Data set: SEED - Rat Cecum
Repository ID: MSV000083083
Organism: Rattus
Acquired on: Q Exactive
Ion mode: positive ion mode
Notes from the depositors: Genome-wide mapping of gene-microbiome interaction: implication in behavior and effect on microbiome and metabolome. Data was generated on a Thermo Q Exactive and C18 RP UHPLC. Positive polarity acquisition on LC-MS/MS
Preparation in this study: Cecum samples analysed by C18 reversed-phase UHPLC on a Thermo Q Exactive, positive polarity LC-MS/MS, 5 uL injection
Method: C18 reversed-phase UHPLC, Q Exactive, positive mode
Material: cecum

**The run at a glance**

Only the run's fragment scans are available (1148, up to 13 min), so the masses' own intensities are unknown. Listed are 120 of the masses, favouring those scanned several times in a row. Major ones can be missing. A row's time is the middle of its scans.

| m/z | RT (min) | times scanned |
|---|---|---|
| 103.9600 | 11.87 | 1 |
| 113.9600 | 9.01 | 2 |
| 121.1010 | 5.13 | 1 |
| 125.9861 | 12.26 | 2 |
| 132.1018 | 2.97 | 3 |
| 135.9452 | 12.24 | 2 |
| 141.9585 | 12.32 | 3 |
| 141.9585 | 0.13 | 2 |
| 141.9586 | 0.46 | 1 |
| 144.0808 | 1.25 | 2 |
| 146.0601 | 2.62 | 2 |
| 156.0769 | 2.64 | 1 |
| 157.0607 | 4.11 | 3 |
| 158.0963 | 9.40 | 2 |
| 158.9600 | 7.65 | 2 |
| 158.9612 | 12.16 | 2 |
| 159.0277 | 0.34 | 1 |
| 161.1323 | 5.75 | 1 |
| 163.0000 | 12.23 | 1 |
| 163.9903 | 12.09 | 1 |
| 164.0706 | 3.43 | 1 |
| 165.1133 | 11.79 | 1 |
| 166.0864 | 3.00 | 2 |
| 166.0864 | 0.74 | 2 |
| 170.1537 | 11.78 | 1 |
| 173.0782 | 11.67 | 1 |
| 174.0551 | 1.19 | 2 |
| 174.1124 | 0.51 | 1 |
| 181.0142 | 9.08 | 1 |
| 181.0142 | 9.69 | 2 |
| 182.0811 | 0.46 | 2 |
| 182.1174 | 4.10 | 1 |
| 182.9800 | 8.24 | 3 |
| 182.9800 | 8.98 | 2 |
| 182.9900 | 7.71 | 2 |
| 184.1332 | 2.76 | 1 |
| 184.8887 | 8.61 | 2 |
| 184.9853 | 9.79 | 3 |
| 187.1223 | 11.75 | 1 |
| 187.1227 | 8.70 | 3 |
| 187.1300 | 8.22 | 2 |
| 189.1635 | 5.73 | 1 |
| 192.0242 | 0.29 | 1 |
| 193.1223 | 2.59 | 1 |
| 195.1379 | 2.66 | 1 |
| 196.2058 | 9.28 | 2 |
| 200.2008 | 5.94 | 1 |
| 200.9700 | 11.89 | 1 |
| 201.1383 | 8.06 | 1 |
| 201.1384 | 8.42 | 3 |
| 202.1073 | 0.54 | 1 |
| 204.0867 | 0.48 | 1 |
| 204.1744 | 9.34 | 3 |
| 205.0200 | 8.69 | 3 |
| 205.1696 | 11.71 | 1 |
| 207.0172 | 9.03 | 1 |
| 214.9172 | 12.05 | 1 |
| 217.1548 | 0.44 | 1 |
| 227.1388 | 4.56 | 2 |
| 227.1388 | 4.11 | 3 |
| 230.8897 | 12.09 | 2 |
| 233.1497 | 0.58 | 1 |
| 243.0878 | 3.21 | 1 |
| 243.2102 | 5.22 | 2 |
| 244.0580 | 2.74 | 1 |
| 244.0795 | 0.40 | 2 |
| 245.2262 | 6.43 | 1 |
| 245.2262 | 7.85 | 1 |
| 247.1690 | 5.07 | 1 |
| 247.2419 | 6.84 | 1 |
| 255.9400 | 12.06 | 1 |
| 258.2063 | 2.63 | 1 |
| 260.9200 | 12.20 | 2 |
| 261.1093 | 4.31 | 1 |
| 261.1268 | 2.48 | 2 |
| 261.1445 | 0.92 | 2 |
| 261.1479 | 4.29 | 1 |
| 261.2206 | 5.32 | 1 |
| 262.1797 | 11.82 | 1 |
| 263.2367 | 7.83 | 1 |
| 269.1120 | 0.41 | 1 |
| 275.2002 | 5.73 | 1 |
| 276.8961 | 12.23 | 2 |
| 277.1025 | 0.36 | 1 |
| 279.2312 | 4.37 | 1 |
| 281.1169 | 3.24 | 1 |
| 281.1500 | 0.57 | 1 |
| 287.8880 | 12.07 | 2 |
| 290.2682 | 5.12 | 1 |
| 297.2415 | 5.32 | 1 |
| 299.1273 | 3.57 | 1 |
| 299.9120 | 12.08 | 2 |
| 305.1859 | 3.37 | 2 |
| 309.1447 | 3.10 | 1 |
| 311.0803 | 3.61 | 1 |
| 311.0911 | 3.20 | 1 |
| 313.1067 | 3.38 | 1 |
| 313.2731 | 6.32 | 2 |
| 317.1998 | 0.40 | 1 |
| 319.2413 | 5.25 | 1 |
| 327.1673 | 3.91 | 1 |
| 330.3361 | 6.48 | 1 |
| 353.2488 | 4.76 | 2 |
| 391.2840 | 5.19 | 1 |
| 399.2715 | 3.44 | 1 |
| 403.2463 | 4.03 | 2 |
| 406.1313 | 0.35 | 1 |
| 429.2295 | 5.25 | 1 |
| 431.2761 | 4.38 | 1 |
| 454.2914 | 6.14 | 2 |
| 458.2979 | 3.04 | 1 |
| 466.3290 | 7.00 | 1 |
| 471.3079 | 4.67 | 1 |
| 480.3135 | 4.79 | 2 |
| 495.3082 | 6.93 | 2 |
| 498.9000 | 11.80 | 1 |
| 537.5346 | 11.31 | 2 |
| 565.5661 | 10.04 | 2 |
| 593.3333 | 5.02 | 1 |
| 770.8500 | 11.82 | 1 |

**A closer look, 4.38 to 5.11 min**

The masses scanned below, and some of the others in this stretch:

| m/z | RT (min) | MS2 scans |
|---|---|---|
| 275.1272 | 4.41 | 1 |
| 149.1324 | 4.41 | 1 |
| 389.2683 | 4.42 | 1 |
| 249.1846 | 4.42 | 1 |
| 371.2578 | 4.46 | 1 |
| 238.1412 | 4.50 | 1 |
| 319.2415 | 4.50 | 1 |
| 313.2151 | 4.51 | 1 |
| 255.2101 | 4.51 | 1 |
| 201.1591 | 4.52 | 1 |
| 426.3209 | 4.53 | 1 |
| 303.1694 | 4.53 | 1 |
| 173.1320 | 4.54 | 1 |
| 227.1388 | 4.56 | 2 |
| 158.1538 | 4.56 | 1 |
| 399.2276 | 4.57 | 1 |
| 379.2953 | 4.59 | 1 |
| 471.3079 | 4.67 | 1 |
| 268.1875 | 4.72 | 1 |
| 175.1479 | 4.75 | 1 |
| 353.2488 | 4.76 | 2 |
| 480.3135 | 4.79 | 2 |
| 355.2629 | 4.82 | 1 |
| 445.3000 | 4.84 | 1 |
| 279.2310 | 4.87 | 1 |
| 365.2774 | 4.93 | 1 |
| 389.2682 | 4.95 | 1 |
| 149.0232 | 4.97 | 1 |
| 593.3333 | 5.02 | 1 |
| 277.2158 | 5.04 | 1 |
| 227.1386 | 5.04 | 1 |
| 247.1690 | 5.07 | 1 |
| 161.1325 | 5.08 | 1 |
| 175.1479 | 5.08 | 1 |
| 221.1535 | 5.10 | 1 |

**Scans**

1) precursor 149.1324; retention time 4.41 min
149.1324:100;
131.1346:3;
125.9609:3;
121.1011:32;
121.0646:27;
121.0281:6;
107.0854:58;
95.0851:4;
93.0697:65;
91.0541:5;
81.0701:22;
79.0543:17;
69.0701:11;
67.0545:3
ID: Ion formula C11H17+; adduct and structure open. Confidence 1.00.
Assigned peaks: 67.0545 C5H7+ (loss of C6H10) | 69.0701 C5H9+ (loss of C6H8) | 79.0543 C6H7+ (loss of C5H10) | 81.0701 C6H9+ (loss of C5H8) | 91.0541 C7H7+ (loss of C4H10) | 93.0697 C7H9+ (loss of C4H8) | 95.0851 C7H11+ (loss of C4H6) | 107.0854 C8H11+ (loss of C3H6) | 121.1011 C9H13+ (loss of C2H4) | 149.1324 C11H17+ (precursor)

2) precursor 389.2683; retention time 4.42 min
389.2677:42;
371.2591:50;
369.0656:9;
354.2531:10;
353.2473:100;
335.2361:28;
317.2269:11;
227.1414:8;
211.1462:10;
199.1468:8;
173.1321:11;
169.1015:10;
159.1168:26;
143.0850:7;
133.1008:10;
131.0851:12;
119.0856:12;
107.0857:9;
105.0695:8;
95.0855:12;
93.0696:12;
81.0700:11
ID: Ion formula C24H37O4+; adduct and structure open. Confidence 1.00.
Assigned peaks: 81.0700 C6H9+ | 93.0696 C7H9+ | 95.0855 C7H11+ | 105.0695 C8H9+ | 107.0857 C8H11+ | 119.0856 C9H11+ | 131.0851 C10H11+ | 133.1008 C10H13+ | 143.0850 C11H11+ | 159.1168 C12H15+ | 169.1015 C13H13+ | 173.1321 C13H17+ | 317.2269 C24H29+ | 335.2361 C24H31O+ (loss of 3 H2O) | 353.2473 C24H33O2+ (loss of 2 H2O) | 371.2591 C24H35O3+ (loss of H2O) | 389.2677 C24H37O4+ (precursor)

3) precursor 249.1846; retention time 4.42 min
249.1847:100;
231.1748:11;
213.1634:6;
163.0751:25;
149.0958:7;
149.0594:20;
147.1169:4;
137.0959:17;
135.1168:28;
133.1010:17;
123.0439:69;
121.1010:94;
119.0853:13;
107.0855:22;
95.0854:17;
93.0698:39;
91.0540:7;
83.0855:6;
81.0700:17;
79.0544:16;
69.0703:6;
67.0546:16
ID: Ion formula C16H25O2+; adduct and structure open. Confidence 1.00.
Assigned peaks: 67.0546 C5H7+ (loss of C11H18O2) | 69.0703 C5H9+ (loss of C11H16O2) | 79.0544 C6H7+ (loss of C10H18O2) | 81.0700 C6H9+ (loss of C10H16O2) | 83.0855 C6H11+ (loss of C10H14O2) | 91.0540 C7H7+ (loss of C9H18O2) | 93.0698 C7H9+ (loss of C9H16O2) | 95.0854 C7H11+ (loss of C9H14O2) | 107.0855 C8H11+ (loss of C8H14O2) | 119.0853 C9H11+ (loss of C7H14O2) | 121.1010 C9H13+ (loss of C7H12O2) | 123.0439 C7H7O2+ (loss of C9H18) | 133.1010 C10H13+ (loss of C6H12O2) | 135.1168 C10H15+ (loss of C6H10O2) | 137.0959 C9H13O+ (loss of C7H12O) | 147.1169 C11H15+ (loss of C5H10O2) | 149.0594 C9H9O2+ (loss of C7H16) | 149.0958 C10H13O+ (loss of C6H12O) | 163.0751 C10H11O2+ (loss of C6H14) | 213.1634 C16H21+ (loss of 2 H2O) | 231.1748 C16H23O+ (loss of H2O) | 249.1847 C16H25O2+ (precursor)

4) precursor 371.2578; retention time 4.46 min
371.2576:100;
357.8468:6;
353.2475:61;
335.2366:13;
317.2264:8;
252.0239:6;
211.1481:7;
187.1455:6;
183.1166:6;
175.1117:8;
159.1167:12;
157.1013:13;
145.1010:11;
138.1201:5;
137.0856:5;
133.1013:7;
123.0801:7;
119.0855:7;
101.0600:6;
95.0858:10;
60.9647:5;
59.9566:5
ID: Ion formula C24H35O3+; adduct and structure open. Confidence 0.99. Likely class: Steroids and steroid derivatives.
Assigned peaks: 95.0858 C7H11+ | 101.0600 C5H9O2+ | 119.0855 C9H11+ | 123.0801 C8H11O+ | 133.1013 C10H13+ | 145.1010 C11H13+ | 157.1013 C12H13+ | 159.1167 C12H15+ | 175.1117 C12H15O+ (loss of C12H20O2) | 183.1166 C14H15+ (loss of C10H20O3) | 211.1481 C16H19+ (loss of C8H16O3) | 317.2264 C24H29+ (loss of 3 H2O) | 335.2366 C24H31O+ (loss of 2 H2O) | 353.2475 C24H33O2+ (loss of H2O) | 371.2576 C24H35O3+ (precursor)

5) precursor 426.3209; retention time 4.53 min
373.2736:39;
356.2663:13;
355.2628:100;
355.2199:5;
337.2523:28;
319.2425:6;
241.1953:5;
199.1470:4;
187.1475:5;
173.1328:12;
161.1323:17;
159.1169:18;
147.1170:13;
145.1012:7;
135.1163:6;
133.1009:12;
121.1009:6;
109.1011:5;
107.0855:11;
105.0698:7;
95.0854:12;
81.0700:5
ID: C24H40O5, [M+NH4]+: cholic acid or an isomer (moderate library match). C(CC(=O)O)C(C)C1CCC2C3C(O)CC4CC(O)CCC4(C)C3CC(O)C12C.
Assigned peaks: 81.0700 C6H9+ | 95.0854 C7H11+ | 105.0698 C8H9+ | 107.0855 C8H11+ | 109.1011 C8H13+ | 121.1009 C9H13+ | 133.1009 C10H13+ | 135.1163 C10H15+ | 145.1012 C11H13+ | 147.1170 C11H15+ | 159.1169 C12H15+ | 161.1323 C12H17+ | 173.1328 C13H17+ | 187.1475 C14H19+ | 199.1470 C15H19+ | 337.2523 C24H33O+ | 355.2628 C24H35O2+ | 373.2736 C24H37O3+ (loss of 2 H2O + NH3)

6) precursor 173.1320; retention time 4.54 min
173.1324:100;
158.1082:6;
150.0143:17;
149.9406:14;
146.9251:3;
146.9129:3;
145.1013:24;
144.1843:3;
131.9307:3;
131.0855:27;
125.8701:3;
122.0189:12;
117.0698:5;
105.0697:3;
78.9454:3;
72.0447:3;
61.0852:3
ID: Ion formula C13H17+; adduct and structure open. Confidence 1.00.
Ranked candidates: 1,4,4-trimethyl-2,3-dihydronaphthalen-1-ol, CC1(C)CCC(C)(O)c2ccccc21 as [M+H-H2O]+ 0.17 | 1,1,6-Trimethyl-1,2-dihydronaphthalene, Cc1ccc2c(c1)C=CCC2(C)C as [M+H]+ 0.06 | 2-(5,6,7,8-tetrahydronaphthalen-2-yl)propan-2-ol, CC(C)(O)c1ccc2c(c1)CCCC2 as [M+H-H2O]+ 0.05 | something else 0.72
Assigned peaks: 105.0697 C8H9+ (loss of C5H8) | 117.0698 C9H9+ (loss of C4H8) | 131.0855 C10H11+ (loss of C3H6) | 145.1013 C11H13+ (loss of C2H4) | 158.1082 C12H14+• | 173.1324 C13H17+ (precursor)

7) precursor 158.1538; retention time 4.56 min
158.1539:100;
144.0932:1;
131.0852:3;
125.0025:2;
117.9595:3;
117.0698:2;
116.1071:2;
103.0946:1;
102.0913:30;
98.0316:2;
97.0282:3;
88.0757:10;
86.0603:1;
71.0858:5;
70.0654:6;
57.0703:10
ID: Likely formula C9H19NO ([M+H]+, ion C9H20NO+). Confidence 0.99.
Assigned peaks: 57.0703 C4H9+ (loss of C5H11NO) | 70.0654 C4H8N+ (loss of C5H12O) | 71.0858 C5H11+ (loss of C4H9NO) | 88.0757 C4H10NO+ (loss of C5H10) | 102.0913 C5H12NO+ (loss of C4H8) | 116.1071 C6H14NO+ (loss of C3H6) | 158.1539 C9H20NO+ (precursor)

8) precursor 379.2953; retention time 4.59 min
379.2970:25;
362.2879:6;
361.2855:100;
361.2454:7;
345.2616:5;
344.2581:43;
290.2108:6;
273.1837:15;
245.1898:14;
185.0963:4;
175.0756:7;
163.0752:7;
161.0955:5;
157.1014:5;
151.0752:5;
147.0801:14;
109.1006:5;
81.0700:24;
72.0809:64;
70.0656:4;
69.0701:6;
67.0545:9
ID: Likely formula C22H38N2O3 ([M+H]+, ion C22H39N2O3+). Confidence 0.89.
Assigned peaks: 67.0545 C5H7+ | 69.0701 C5H9+ | 72.0809 C4H10N+ | 81.0700 C6H9+ | 109.1006 C8H13+ | 147.0801 C10H11O+ | 151.0752 C9H11O2+ | 157.1014 C12H13+ | 161.0955 C11H13O+ | 163.0752 C10H11O2+ | 175.0756 C11H11O2+ | 185.0963 C13H13O+ | 245.1898 C17H25O+ (loss of C5H14N2O2) | 290.2108 C18H28NO2+ (loss of C4H11NO) | 344.2581 C22H34NO2+ (loss of H2O + NH3) | 361.2855 C22H37N2O2+ (loss of H2O) | 379.2970 C22H39N2O3+ (precursor)

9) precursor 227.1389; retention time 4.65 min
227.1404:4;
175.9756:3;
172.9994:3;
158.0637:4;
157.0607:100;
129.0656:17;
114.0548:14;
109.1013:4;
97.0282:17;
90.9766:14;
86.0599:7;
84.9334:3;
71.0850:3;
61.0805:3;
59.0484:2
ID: Likely formula C11H18N2O3 ([M+H]+, ion C11H19N2O3+). Confidence 0.98.
Assigned peaks: 86.0599 C4H8NO+ (loss of C7H11NO2) | 97.0282 C5H5O2+ (loss of C6H14N2O) | 114.0548 C5H8NO2+ (loss of C6H11NO) | 129.0656 C5H9N2O2+ (loss of C6H10O) | 157.0607 C6H9N2O3+ (loss of C5H10) | 227.1404 C11H19N2O3+ (precursor)

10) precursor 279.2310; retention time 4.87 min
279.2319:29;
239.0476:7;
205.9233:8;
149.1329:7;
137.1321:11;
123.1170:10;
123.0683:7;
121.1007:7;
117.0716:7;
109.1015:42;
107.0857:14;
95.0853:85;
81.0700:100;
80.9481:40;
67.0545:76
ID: Ion formula C18H31O2+; adduct and structure open. Confidence 1.00.
Assigned peaks: 67.0545 C5H7+ | 81.0700 C6H9+ (loss of C12H22O2) | 95.0853 C7H11+ (loss of C11H20O2) | 107.0857 C8H11+ (loss of C10H20O2) | 109.1015 C8H13+ (loss of C10H18O2) | 121.1007 C9H13+ (loss of C9H18O2) | 123.1170 C9H15+ (loss of C9H16O2) | 137.1321 C10H17+ (loss of C8H14O2) | 149.1329 C11H17+ (loss of C7H14O2) | 279.2319 C18H31O2+ (precursor)

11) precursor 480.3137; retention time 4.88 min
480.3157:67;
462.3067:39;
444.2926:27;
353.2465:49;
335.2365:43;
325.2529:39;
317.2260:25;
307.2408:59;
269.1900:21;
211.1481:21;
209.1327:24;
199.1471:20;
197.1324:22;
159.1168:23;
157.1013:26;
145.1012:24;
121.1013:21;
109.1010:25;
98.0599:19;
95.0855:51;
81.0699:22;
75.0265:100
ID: Likely formula C27H45NO4S ([M+H]+, ion C27H46NO4S+). Confidence 0.90.
Ranked candidates for C27H45NO4S [M+H]+: CSCCNC(=O)CCC(C)C1CCC2C3C(O)CC4CC(O)CCC4(C)C3CC(=O)C12C (in silico) 0.14 | something else 0.86
Assigned peaks: 75.0265 C3H7S+ | 81.0699 C6H9+ | 95.0855 C7H11+ | 98.0599 C5H8NO+ | 109.1010 C8H13+ | 121.1013 C9H13+ | 145.1012 C11H13+ | 157.1013 C12H13+ | 159.1168 C12H15+ | 197.1324 C15H17+ | 199.1471 C15H19+ | 209.1327 C16H17+ | 211.1481 C16H19+ | 269.1900 C19H25O+ | 317.2260 C24H29+ | 325.2529 C23H33O+ | 335.2365 C24H31O+ | 353.2465 C24H33O2+ | 444.2926 C27H42NO2S+ (loss of 2 H2O) | 480.3157 C27H46NO4S+ (precursor)

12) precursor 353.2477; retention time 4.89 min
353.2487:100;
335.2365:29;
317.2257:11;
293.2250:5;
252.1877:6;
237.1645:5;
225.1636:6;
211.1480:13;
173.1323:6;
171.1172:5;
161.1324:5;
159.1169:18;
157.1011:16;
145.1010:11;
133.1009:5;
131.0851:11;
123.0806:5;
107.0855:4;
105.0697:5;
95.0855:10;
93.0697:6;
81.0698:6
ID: Ion formula C24H33O2+; adduct and structure open. Confidence 0.99.
Assigned peaks: 81.0698 C6H9+ | 93.0697 C7H9+ | 95.0855 C7H11+ | 105.0697 C8H9+ | 107.0855 C8H11+ | 123.0806 C8H11O+ | 131.0851 C10H11+ | 133.1009 C10H13+ | 145.1010 C11H13+ | 157.1011 C12H13+ (loss of C12H20O2) | 159.1169 C12H15+ (loss of C12H18O2) | 161.1324 C12H17+ (loss of C12H16O2) | 171.1172 C13H15+ (loss of C11H18O2) | 173.1323 C13H17+ (loss of C11H16O2) | 211.1480 C16H19+ (loss of C8H14O2) | 225.1636 C17H21+ (loss of C7H12O2) | 237.1645 C18H21+ (loss of C6H12O2) | 252.1877 C19H24+• | 293.2250 C22H29+ (loss of C2H4O2) | 317.2257 C24H29+ (loss of 2 H2O) | 335.2365 C24H31O+ (loss of H2O) | 353.2487 C24H33O2+ (precursor)

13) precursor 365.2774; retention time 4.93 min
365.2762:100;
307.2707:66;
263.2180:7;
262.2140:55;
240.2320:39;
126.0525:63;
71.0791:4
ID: Lauramidopropyl betaine, CCCCCCCCCCCC(=O)NCCC[N+](C)(C)CC(=O)[O-] or a close isomer (C19H38N2O3, [M+Na]+). Confidence 0.94. Likely class: Carboxylic acids and derivatives.
Assigned peaks: 126.0525 C4H9NNaO2+ | 240.2320 C15H30NO+ (loss of C4H8NNaO2) | 262.2140 C15H29NNaO+ (loss of C4H9NO2) | 307.2707 C17H36N2NaO+ (loss of C2H2O2) | 365.2762 C19H38N2NaO3+ (precursor)

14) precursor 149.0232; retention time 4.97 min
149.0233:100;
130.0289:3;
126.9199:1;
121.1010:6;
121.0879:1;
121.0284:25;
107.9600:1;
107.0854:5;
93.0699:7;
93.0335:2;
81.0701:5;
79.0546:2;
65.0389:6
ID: Ion formula C8H5O3+; adduct and structure open. Confidence 1.00.
Assigned peaks: 65.0389 C5H5+ (loss of C3O3) | 93.0335 C6H5O+ (loss of C2O2) | 121.0284 C7H5O2+ (loss of CO) | 149.0233 C8H5O3+ (precursor)

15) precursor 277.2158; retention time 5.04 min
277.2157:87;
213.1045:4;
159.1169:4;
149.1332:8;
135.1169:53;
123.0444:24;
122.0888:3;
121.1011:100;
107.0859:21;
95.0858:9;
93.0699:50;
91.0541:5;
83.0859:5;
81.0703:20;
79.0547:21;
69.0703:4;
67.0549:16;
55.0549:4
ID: Ion formula C18H29O2+; adduct and structure open. Confidence 1.00.
Assigned peaks: 55.0549 C4H7+ | 67.0549 C5H7+ | 79.0547 C6H7+ (loss of C12H22O2) | 81.0703 C6H9+ (loss of C12H20O2) | 83.0859 C6H11+ (loss of C12H18O2) | 91.0541 C7H7+ (loss of C11H22O2) | 93.0699 C7H9+ (loss of C11H20O2) | 95.0858 C7H11+ (loss of C11H18O2) | 107.0859 C8H11+ (loss of C10H18O2) | 121.1011 C9H13+ (loss of C9H16O2) | 123.0444 C7H7O2+ (loss of C11H22) | 135.1169 C10H15+ (loss of C8H14O2) | 149.1332 C11H17+ (loss of C7H12O2) | 277.2157 C18H29O2+ (precursor)

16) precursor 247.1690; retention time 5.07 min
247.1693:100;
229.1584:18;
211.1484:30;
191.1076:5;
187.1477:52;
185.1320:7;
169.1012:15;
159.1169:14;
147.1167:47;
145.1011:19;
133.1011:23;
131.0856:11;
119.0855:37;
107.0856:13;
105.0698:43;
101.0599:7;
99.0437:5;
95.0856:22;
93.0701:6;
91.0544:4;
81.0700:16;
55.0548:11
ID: Ion formula C16H23O2+; adduct and structure open. Confidence 1.00.
Assigned peaks: 55.0548 C4H7+ (loss of C12H16O2) | 81.0700 C6H9+ (loss of C10H14O2) | 91.0544 C7H7+ (loss of C9H16O2) | 93.0701 C7H9+ (loss of C9H14O2) | 95.0856 C7H11+ (loss of C9H12O2) | 99.0437 C5H7O2+ (loss of C11H16) | 101.0599 C5H9O2+ (loss of C11H14) | 105.0698 C8H9+ (loss of C8H14O2) | 107.0856 C8H11+ (loss of C8H12O2) | 119.0855 C9H11+ (loss of C7H12O2) | 131.0856 C10H11+ (loss of C6H12O2) | 133.1011 C10H13+ (loss of C6H10O2) | 145.1011 C11H13+ (loss of C5H10O2) | 147.1167 C11H15+ (loss of C5H8O2) | 159.1169 C12H15+ (loss of C4H8O2) | 169.1012 C13H13+ | 185.1320 C14H17+ (loss of C2H6O2) | 187.1477 C14H19+ (loss of C2H4O2) | 211.1484 C16H19+ (loss of 2 H2O) | 229.1584 C16H21O+ (loss of H2O) | 247.1693 C16H23O2+ (precursor)

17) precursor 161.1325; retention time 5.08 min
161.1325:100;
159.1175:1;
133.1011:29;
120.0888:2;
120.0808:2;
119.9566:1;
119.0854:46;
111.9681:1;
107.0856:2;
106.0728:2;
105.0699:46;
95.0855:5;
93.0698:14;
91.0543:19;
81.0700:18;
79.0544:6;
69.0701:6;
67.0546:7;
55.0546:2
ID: Ion formula C12H17+; adduct and structure open. Confidence 0.99.
Assigned peaks: 67.0546 C5H7+ (loss of C7H10) | 69.0701 C5H9+ (loss of C7H8) | 79.0544 C6H7+ (loss of C6H10) | 81.0700 C6H9+ (loss of C6H8) | 91.0543 C7H7+ (loss of C5H10) | 93.0698 C7H9+ (loss of C5H8) | 95.0855 C7H11+ (loss of C5H6) | 105.0699 C8H9+ (loss of C4H8) | 119.0854 C9H11+ (loss of C3H6) | 133.1011 C10H13+ (loss of C2H4) | 161.1325 C12H17+ (precursor)

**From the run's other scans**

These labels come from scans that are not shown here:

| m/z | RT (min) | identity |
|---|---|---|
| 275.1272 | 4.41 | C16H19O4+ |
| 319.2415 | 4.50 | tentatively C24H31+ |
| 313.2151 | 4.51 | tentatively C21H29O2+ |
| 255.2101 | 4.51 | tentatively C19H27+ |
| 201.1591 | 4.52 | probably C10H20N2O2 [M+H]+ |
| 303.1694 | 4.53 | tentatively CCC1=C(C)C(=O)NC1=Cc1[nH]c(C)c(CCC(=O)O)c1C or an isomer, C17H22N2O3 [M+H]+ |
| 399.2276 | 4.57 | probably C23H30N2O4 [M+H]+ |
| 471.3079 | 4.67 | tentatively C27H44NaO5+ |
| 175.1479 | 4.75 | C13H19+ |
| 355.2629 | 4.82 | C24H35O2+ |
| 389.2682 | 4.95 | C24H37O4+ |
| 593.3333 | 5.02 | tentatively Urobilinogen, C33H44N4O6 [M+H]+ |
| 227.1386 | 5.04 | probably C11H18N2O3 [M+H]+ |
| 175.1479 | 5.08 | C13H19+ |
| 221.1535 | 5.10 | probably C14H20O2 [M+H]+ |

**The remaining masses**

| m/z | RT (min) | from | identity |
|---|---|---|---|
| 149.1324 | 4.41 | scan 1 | C11H17+ |
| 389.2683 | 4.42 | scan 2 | C24H37O4+ |
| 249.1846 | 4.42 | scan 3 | C16H25O2+ |
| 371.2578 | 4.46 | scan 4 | C24H35O3+ |
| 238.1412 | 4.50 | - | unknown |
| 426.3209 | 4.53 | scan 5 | tentatively cholic acid or an isomer, C24H40O5 [M+NH4]+ |
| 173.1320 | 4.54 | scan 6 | C13H17+ |
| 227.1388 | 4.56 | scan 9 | probably C11H18N2O3 [M+H]+ |
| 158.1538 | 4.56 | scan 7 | probably C9H19NO [M+H]+ |
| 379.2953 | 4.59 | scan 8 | probably C22H38N2O3 [M+H]+ |
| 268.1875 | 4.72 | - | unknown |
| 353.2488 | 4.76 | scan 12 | C24H33O2+ |
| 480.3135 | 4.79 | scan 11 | probably C27H45NO4S [M+H]+ |
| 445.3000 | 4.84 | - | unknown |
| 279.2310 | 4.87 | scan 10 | C18H31O2+ |
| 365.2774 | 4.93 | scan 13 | Lauramidopropyl betaine or an isomer, C19H38N2O3 [M+Na]+, usually a lab contaminant |
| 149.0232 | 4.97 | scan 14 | C8H5O3+ |
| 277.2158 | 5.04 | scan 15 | C18H29O2+ |
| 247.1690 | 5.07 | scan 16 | C16H23O2+ |
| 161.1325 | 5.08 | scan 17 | C12H17+ |